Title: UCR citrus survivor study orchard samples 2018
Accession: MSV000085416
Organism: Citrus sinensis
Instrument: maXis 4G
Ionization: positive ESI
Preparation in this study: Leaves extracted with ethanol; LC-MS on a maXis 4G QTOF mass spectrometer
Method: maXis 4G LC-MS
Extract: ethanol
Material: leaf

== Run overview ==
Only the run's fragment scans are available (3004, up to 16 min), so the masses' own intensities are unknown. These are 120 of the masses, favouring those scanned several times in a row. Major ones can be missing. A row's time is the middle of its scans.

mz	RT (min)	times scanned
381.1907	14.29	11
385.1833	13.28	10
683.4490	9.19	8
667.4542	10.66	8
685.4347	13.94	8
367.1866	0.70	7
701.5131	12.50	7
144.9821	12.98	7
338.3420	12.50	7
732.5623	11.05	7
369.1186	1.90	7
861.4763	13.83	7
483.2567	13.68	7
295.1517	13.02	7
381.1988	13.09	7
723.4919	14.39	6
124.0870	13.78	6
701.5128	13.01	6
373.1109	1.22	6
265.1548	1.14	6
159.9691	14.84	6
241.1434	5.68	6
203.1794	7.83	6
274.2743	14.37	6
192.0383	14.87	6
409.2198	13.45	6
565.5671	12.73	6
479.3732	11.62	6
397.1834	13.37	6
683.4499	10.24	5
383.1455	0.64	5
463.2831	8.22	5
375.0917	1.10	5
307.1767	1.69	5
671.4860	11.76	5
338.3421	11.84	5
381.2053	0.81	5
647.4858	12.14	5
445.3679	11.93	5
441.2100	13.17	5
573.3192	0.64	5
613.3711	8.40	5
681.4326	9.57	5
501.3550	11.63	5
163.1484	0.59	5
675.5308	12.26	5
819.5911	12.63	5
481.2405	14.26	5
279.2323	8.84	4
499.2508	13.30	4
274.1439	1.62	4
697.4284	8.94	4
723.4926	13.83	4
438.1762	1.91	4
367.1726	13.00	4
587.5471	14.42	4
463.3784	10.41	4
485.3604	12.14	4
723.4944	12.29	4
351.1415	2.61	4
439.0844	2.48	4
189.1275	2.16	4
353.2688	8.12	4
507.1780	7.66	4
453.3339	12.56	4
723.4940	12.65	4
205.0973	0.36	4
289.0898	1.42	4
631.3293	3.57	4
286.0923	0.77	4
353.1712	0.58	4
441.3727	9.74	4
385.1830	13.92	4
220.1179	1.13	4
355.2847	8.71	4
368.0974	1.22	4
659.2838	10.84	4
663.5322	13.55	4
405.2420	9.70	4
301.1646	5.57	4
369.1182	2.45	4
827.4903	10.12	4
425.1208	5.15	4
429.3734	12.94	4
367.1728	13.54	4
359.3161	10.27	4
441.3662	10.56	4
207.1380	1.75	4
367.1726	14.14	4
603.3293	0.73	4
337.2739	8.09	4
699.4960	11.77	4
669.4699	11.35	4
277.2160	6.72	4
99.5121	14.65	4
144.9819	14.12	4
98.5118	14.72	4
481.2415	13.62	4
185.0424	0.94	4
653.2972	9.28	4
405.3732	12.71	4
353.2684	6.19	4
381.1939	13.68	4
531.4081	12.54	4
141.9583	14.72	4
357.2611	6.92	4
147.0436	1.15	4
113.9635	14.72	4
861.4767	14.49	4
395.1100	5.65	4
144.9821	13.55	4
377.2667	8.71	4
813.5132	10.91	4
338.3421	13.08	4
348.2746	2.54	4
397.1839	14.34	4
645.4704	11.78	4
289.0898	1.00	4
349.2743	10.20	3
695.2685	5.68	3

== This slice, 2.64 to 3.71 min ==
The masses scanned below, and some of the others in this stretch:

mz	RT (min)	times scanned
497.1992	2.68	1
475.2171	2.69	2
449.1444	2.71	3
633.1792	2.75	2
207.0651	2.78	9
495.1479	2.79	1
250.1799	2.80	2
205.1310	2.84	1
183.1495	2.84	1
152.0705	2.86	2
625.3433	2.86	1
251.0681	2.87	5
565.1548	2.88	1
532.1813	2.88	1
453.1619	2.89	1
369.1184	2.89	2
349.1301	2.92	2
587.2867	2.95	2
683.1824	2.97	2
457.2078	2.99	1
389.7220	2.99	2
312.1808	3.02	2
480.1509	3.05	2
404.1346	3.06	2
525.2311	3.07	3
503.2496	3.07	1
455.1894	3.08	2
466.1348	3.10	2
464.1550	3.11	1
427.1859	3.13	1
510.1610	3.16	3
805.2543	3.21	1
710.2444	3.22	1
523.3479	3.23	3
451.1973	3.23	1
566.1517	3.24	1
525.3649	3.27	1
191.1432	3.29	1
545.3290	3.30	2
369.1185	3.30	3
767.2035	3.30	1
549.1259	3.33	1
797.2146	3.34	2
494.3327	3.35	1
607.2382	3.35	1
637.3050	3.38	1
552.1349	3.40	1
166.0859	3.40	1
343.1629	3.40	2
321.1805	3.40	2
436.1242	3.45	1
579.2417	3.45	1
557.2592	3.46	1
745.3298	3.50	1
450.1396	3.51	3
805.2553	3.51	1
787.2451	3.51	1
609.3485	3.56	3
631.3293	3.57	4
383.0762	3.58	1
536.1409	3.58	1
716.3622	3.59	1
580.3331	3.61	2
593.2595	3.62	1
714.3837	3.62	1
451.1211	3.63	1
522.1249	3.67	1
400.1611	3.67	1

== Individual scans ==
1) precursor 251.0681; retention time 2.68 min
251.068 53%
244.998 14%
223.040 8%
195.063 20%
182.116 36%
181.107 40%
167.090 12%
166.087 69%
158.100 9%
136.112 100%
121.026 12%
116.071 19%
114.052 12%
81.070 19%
By mass alone: 81.070 C6H9+. No confident formula. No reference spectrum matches.

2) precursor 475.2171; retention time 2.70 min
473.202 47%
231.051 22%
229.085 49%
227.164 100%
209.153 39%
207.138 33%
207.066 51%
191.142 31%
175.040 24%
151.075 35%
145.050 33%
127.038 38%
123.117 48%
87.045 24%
C22H35O11+; most likely C22H34O11 as [M+H]+. No structure assigned. (p = 0.77)

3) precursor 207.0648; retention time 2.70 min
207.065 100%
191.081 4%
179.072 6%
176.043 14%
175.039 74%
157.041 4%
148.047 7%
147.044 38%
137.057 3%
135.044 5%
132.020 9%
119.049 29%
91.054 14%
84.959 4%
Precursor loses CH4O to 175.039, C2H4O2 to 147.044. Assigned product ions: 175.039 C10H7O3+, 147.044 C9H7O2+, 119.049 C8H7O+, 91.054 C7H7+. Likely Sinapic acid, COc1cc(C=CC(=O)O)cc(OC)c1O (C11H12O5, [M+H-H2O]+). (p = 0.82). Class: Cinnamic acids and derivatives.
Candidates for C11H12O5 [M+H-H2O]+, with the chance of each:
  Sinapic acid, COc1cc(C=CC(=O)O)cc(OC)c1O (0.82)
  other (0.18)

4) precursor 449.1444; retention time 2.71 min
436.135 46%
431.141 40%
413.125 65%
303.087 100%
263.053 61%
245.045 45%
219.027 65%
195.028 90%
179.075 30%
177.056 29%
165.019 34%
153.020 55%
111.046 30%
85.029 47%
Precursor loses C6H10O4 to 303.087. Assigned product ions: 303.087 C16H15O6+, 245.045 C13H9O5+, 195.028 C9H7O5+, 165.019 C8H5O4+, 85.029 C4H5O2+. C22H25O10+; most likely C22H24O10 as [M+H]+. No structure assigned.

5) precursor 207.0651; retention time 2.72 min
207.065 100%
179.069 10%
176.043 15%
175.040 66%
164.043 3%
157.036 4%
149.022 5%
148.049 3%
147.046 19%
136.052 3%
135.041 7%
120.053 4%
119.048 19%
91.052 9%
Precursor loses CO to 179.069. Composition C11H11O4+; not identified further. A better scan would help confirm this.

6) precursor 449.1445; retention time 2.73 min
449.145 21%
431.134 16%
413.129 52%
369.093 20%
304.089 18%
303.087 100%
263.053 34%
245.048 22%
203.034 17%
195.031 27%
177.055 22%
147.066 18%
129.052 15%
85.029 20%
Precursor loses H2O to 431.134, C6H10O4 to 303.087. Assigned product ions: 303.087 C16H15O6+, 177.055 C10H9O3+. C22H25O10+; most likely C22H24O10 as [M+H]+. No structure assigned.

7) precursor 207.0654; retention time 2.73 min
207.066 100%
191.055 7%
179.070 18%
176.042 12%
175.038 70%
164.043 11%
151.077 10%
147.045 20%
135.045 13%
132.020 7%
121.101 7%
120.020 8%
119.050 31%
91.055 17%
Precursor loses CO to 179.070, CH4O to 175.038, C2H4O2 to 147.045. Composition C11H11O4+; not identified further. A better scan would help confirm this. (p = 0.98)

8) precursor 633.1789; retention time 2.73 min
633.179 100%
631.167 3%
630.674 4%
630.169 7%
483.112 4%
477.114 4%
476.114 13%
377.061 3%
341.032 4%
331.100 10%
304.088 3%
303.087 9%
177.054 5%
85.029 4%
Fragment formulas: 331.100 C12H20NaO9+, 303.087 C16H15O6+, 177.054 C10H9O3+. Hesperidin, COc1ccc(C2CC(=O)c3c(O)cc(OC4OC(COC5OC(C)C(O)C(O)C5O)C(O)C(O)C4O)cc3O2)cc1O or a close isomer (C28H34O15, [M+Na]+). (p = 0.94).
Candidates for C28H34O15 [M+Na]+, with the chance of each:
  Hesperidin, COc1ccc(C2CC(=O)c3c(O)cc(OC4OC(COC5OC(C)C(O)C(O)C5O)C(O)C(O)C4O)cc3O2)cc1O (0.36)
  Clematin, COc1cc(C2CC(=O)c3c(O)cc(OC4OC(COC5OC(C)C(O)C(O)C5O)C(O)C(O)C4O)cc3O2)ccc1O (0.11)
  Neohesperidin, COc1ccc(C2CC(=O)c3c(O)cc(OC4OC(CO)C(O)C(O)C4OC4OC(C)C(O)C(O)C4O)cc3O2)cc1O (0.07)
  COc1cc(C2CC(=O)c3c(O)cc(OC4OC(CO)C(O)C(O)C4OC4OC(C)C(O)C(O)C4O)cc3O2)ccc1O (0.05)
  COc1ccc(C2CC(=O)c3c(O)cc(OC4OC(C(O)C5OC(C)C(O)C(O)C5O)C(O)C(O)C4O)cc3O2)cc1O (0.03)
  other (0.38)

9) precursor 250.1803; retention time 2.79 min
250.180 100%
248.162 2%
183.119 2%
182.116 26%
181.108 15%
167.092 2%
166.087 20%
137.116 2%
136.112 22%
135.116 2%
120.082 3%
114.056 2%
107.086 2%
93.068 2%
Precursor loses C5H8 to 182.116. Composition C15H24NO2+; not identified further. A better scan would help confirm this. (p = 0.95)

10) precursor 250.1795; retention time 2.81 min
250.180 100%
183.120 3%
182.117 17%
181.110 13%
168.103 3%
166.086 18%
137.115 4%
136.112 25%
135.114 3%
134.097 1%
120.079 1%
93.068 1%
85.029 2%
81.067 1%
Assigned ions: 182.117 C10H16NO2+, 166.086 C9H12NO2+, 136.112 C9H14N+, 134.097 C9H12N+, 85.029 C4H5O2+. C15H24NO2+; most likely C15H23NO2 as [M+H]+. No structure assigned. (p = 0.96)

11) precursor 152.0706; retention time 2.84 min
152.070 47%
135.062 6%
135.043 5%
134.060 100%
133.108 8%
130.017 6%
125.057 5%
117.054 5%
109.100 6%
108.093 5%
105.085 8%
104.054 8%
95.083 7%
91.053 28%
Assigned ions: 135.043 C8H7O2+, 134.060 C8H8NO+, 91.053 C7H7+. C8H10NO2+; most likely C8H9NO2 as [M+H]+. No structure assigned. (p = 0.94).
Candidates for C8H9NO2 [M+H]+, with the chance of each:
  N-Methylanthranilic Acid, CNc1ccccc1C(=O)O (0.16)
  2-Amino-3-methylbenzoic acid, Cc1cccc(C(=O)O)c1N (0.03)
  other (0.81)

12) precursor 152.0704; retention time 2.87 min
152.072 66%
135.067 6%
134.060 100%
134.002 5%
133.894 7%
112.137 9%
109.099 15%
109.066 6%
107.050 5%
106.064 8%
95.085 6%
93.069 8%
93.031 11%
Precursor loses H2O to 134.060. C8H10NO2+; most likely C8H9NO2 as [M+H]+. No structure assigned. A better scan would help confirm this. (p = 0.88).
Candidates for C8H9NO2 [M+H]+, with the chance of each:
  N-Methylanthranilic Acid, CNc1ccccc1C(=O)O (0.15)
  2-Amino-3-methylbenzoic acid, Cc1cccc(C(=O)O)c1N (0.03)
  other (0.82)

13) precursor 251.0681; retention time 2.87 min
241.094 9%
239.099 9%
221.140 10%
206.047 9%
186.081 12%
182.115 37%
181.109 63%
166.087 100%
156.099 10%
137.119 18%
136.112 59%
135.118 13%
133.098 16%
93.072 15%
No confident formula. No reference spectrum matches.

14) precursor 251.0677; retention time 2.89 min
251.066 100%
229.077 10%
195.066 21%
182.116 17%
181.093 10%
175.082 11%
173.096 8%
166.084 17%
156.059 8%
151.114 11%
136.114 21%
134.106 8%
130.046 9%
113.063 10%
Composition C14H12NaO3+; not identified further. Another ion of the same compound would help confirm this.

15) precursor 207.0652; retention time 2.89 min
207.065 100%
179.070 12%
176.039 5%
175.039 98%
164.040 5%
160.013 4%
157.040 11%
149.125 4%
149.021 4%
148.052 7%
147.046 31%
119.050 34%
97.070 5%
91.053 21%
Precursor loses CO to 179.070, CH4O to 175.039. Composition C11H11O4+; not identified further. A better scan would help confirm this. (p = 0.98)

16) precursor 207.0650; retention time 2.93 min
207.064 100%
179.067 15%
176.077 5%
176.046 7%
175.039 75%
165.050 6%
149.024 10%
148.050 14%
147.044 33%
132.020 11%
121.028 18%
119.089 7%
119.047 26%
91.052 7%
Precursor loses CH4O to 175.039, C2H4O2 to 147.044. Composition C11H11O4+; not identified further. A better scan would help confirm this. (p = 0.98)

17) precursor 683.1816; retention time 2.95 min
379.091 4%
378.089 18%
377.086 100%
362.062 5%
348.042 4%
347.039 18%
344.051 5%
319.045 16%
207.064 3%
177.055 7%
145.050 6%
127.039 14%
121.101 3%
C30H35O18+; most likely C30H34O18 as [M+H]+. No structure assigned. (p = 0.93)

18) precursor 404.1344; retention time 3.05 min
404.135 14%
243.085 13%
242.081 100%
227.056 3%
C20H22NO8+; most likely C20H21NO8 as [M+H]+. No structure assigned. (p = 0.98).
Candidates for C20H21NO8 [M+H]+, with the chance of each:
  Cn1c2ccccc2c(=O)c2c(O)cc(OC3OC(CO)C(O)C(O)C3O)cc21 (in silico) (0.15)
  CC1OC2=CC(=O)C=CC2=Nc2ccc(OC3OC(CO)C(O)C(O)C3O)cc21 (0.08)
  other (0.77)

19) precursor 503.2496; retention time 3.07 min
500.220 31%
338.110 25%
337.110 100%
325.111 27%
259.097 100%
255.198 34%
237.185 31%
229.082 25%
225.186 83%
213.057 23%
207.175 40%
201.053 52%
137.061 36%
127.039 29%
Best ion formula, uncertain: C24H39O11+. Another ion of the same compound would help confirm this.

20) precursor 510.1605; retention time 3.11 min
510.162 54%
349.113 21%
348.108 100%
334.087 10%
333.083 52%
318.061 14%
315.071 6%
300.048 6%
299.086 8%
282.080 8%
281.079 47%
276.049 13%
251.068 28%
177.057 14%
Fragments: 348.108 C17H18NO7+, 318.061 C15H12NO7+, 315.071 C13H15O9+, 276.049 C13H10NO6+. C23H28NO12+; most likely C23H27NO12 as [M+H]+. No structure assigned. (p = 0.92) Class: Quinolines and derivatives.

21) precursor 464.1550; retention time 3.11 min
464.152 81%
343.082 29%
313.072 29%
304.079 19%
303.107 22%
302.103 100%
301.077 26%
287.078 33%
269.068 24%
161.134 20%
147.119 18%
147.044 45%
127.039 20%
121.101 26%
Precursor loses C6H10O5 to 302.103. By mass alone: 127.039 C6H7O3+, 121.101 C9H13+. No confident formula. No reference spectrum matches.

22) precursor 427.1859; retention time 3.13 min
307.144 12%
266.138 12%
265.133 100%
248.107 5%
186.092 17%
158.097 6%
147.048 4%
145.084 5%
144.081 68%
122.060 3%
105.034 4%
Fragment formulas: 265.133 C17H17N2O+, 144.081 C10H10N+. C23H27N2O6+; most likely C23H26N2O6 as [M+H]+. No structure assigned. (p = 0.93).
Candidates for C23H26N2O6 [M+H]+, with the chance of each:
  O=C(NCCc1cn(C2OC(CO)C(O)C(O)C2O)c2ccccc12)c1ccccc1 (in silico) (0.23)
  other (0.77)

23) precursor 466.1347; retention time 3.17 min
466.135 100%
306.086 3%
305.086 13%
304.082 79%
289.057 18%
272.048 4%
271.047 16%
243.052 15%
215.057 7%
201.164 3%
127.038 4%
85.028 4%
Fragment formulas: 304.082 C15H14NO6+, 85.028 C4H5O2+. C21H24NO11+; most likely C21H23NO11 as [M+H]+. No structure assigned. (p = 0.96)

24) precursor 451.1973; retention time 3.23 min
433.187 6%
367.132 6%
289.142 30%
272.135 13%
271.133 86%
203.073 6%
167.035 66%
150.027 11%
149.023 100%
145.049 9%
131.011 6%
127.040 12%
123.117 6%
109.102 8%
Composition C23H31O9+; not identified further. (p = 0.92)

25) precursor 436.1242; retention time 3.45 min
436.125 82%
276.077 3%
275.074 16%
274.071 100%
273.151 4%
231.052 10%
C20H22NO10+; most likely C20H21NO10 as [M+H]+. No structure assigned. (p = 0.92)

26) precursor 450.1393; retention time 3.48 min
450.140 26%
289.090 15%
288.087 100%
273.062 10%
C21H24NO10+; most likely C21H23NO10 as [M+H]+. No structure assigned. (p = 0.93)

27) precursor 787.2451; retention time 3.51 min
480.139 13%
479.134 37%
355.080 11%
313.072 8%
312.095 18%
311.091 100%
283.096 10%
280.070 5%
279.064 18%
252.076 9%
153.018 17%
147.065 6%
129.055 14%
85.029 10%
Fragments: 479.134 C26H23O9+, 311.091 C18H15O5+, 279.064 C17H11O4+. Best ion formula, uncertain: C38H43O18+. (p = 0.53)

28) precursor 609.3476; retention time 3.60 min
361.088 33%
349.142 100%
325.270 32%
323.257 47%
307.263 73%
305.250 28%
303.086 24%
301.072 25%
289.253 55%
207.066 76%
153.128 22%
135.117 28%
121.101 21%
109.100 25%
C29H53O13+; most likely C29H52O13 as [M+H]+. No structure assigned. Another ion of the same compound would help confirm this. (p = 0.73)

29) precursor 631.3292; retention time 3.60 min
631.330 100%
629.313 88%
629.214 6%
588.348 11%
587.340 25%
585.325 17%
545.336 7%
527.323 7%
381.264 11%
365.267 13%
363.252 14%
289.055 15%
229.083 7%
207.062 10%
Elutes with scan 28, and together they fit one molecule, C29H52O13, as [M+H]+ there and [M+Na]+ here. The ion is then C29H52NaO13+.

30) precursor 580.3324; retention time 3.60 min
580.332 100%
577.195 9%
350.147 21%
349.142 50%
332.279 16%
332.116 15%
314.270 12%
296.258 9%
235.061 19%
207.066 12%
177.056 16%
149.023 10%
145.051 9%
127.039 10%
Best ion formula, uncertain: C27H50NO12+. A better scan would help confirm this.

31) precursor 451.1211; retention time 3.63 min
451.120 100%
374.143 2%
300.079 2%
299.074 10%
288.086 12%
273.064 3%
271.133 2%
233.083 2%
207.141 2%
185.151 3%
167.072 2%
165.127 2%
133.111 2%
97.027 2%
Best ion formula, uncertain: C19H24NaO11+. A better scan would help confirm this.

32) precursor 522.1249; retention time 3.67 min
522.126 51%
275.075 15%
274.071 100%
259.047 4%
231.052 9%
Candidate ion formulas, none certain: C15H30N3O13P2+, score 0.41; C18H29NNaO13S+, score 0.31. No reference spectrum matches.

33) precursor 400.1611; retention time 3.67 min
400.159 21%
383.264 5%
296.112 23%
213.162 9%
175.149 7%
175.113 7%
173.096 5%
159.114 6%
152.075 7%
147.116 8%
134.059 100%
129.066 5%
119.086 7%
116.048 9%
Best ion formula, uncertain: C18H26NO9+. A better scan would help confirm this.

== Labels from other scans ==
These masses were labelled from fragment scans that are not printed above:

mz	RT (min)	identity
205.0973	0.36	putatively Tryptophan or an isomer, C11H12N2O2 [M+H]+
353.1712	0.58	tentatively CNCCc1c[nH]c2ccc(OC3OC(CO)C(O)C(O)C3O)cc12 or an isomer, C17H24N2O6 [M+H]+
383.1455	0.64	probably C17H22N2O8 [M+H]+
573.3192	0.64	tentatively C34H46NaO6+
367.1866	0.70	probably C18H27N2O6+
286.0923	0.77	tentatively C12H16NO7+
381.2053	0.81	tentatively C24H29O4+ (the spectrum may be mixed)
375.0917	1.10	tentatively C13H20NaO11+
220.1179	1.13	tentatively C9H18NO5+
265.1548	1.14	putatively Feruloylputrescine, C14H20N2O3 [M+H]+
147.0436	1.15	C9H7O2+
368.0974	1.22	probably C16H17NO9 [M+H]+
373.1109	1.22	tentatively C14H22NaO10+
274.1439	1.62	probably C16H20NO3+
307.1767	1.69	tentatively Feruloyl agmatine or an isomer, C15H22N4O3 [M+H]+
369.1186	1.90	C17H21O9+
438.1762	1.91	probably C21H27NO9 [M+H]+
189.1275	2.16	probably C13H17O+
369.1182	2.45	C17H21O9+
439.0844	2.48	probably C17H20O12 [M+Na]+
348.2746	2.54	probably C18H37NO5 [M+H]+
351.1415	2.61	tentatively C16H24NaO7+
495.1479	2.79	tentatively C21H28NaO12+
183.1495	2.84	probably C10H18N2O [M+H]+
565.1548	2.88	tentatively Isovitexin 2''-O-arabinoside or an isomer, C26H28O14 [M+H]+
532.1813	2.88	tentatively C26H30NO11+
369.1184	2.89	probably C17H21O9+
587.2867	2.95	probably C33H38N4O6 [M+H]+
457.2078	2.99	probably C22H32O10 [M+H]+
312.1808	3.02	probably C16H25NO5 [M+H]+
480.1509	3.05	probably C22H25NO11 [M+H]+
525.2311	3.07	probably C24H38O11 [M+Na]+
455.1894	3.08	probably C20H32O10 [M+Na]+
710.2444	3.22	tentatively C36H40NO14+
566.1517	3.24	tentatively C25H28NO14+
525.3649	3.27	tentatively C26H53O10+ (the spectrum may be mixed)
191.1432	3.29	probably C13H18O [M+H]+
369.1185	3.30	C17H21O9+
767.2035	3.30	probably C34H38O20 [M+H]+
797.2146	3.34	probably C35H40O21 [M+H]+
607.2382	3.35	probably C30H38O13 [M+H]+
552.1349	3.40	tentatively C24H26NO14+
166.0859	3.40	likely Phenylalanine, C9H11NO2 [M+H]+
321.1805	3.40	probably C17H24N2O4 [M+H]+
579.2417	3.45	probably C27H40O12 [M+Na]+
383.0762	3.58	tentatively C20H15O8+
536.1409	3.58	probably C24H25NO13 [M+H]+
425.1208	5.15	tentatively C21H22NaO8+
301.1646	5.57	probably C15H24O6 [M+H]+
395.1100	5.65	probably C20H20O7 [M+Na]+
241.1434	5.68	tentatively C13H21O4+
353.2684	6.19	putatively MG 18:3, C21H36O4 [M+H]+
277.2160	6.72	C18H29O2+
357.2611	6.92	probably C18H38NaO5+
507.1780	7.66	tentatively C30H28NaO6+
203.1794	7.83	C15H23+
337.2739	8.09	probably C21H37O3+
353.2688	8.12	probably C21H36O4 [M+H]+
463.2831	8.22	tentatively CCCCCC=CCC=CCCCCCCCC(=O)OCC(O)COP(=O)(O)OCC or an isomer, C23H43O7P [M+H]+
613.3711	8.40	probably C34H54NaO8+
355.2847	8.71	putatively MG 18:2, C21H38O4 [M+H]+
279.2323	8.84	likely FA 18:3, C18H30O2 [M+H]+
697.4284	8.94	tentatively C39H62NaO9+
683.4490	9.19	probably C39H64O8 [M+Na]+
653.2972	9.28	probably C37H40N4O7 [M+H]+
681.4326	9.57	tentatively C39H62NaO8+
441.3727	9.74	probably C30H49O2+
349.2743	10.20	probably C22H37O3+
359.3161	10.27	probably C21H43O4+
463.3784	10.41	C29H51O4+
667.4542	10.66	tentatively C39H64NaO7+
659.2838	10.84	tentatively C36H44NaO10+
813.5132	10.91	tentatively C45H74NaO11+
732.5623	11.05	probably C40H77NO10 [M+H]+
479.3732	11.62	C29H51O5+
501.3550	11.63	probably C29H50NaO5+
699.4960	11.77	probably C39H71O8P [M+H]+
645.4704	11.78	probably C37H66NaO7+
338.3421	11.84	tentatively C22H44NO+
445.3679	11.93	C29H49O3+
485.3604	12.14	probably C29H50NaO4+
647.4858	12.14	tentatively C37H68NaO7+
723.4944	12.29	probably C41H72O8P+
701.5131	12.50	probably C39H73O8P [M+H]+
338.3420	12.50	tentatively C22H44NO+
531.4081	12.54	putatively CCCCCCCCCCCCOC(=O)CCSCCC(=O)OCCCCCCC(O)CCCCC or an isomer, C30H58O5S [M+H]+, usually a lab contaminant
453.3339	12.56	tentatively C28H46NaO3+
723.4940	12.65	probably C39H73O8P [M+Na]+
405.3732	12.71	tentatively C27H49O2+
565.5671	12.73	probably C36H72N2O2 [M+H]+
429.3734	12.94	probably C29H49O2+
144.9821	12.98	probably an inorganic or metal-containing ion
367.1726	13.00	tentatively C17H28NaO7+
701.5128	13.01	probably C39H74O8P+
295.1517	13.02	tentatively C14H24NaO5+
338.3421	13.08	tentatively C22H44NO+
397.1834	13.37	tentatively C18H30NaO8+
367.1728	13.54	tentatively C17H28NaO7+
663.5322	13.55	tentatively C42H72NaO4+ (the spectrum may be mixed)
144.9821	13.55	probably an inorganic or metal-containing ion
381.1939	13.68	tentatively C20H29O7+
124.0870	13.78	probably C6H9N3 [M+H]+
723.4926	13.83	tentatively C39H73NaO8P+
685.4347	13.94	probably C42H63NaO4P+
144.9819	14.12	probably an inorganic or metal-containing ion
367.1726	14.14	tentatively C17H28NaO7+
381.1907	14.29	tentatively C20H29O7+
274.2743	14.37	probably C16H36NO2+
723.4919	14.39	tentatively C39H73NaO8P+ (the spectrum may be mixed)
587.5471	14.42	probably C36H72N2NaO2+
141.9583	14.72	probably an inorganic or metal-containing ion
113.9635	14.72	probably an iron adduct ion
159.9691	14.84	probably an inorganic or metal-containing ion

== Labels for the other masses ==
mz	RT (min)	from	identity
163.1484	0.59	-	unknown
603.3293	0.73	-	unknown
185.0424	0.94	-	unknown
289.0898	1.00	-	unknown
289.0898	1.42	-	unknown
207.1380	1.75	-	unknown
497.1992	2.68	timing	probably [M+Na]+ of the molecule that gives 475.2171 (C22H34O11)
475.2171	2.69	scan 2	probably C22H34O11 [M+H]+
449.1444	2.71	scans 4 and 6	probably C22H24O10 [M+H]+
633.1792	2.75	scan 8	Hesperidin or an isomer, C28H34O15 [M+Na]+
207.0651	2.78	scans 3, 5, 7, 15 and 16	likely Sinapic acid, C11H12O5 [M+H-H2O]+
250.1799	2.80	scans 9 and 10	probably C15H23NO2 [M+H]+
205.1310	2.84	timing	probably [M+Na]+ of the molecule that gives 183.1495 (C10H18N2O)
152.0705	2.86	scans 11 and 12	probably C8H9NO2 [M+H]+
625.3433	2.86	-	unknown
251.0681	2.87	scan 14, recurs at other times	probably C14H12NaO3+ (perhaps background, or a peak's tail)
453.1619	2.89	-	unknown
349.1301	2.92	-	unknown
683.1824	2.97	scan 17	probably C30H34O18 [M+H]+
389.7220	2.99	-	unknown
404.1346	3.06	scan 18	probably C20H21NO8 [M+H]+
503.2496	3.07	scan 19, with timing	probably [M+H]+ of the molecule that gives 525.2311 (C24H38O11)
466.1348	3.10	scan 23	probably C21H23NO11 [M+H]+
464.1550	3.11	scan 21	unknown
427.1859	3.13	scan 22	probably C23H26N2O6 [M+H]+
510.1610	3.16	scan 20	probably C23H27NO12 [M+H]+
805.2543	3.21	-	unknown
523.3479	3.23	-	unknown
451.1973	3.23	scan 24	C23H31O9+
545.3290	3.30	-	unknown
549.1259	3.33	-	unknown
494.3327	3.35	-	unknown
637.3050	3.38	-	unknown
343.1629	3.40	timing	probably [M+Na]+ of the molecule that gives 321.1805 (C17H24N2O4)
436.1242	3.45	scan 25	probably C20H21NO10 [M+H]+
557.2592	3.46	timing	probably [M+H]+ of the molecule that gives 579.2417 (C27H40O12)
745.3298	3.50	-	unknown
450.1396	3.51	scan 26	probably C21H23NO10 [M+H]+
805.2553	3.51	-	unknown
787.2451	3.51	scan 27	tentatively C38H43O18+
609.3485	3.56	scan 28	probably C29H52O13 [M+H]+
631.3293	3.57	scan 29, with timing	probably [M+Na]+ of the molecule that gives 609.3485 (C29H52O13)
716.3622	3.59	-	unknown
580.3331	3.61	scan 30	tentatively C27H50NO12+
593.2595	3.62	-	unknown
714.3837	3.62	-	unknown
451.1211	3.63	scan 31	tentatively C19H24NaO11+
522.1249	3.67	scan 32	unknown
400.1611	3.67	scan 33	tentatively C18H26NO9+
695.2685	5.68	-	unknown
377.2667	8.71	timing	probably [M+Na]+ of the molecule that gives 355.2847 (putatively MG 18:2)
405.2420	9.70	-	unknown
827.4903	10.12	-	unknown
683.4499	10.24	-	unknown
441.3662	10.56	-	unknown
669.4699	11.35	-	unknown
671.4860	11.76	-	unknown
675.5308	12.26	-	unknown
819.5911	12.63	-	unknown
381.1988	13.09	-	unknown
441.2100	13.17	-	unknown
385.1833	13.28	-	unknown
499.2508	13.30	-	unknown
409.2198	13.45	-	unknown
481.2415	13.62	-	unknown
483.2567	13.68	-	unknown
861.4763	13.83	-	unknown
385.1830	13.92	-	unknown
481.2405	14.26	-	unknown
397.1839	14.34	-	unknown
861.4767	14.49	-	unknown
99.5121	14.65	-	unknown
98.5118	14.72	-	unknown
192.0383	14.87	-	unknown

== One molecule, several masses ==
- At 2.69 min, 2 masses probably come from one molecule, C22H34O11: 475.2171 [M+H]+ and 497.1992 [M+Na]+.
- At 2.84 min, 2 masses probably come from one molecule, C10H18N2O: 183.1495 [M+H]+ and 205.1310 [M+Na]+.
- At 3.07 min, 2 masses probably come from one molecule, C24H38O11: 525.2311 [M+Na]+ and 503.2496 [M+H]+.
- At 3.40 min, 2 masses probably come from one molecule, C17H24N2O4: 321.1805 [M+H]+ and 343.1629 [M+Na]+.
- At 3.45 min, 2 masses probably come from one molecule, C27H40O12: 579.2417 [M+Na]+ and 557.2592 [M+H]+.
- At 3.56 min, 2 masses probably come from one molecule, C29H52O13: 609.3485 [M+H]+ and 631.3293 [M+Na]+.
- At 8.71 min, 2 masses probably come from one molecule, putatively MG 18:2 (C21H38O4): 355.2847 [M+H]+ and 377.2667 [M+Na]+.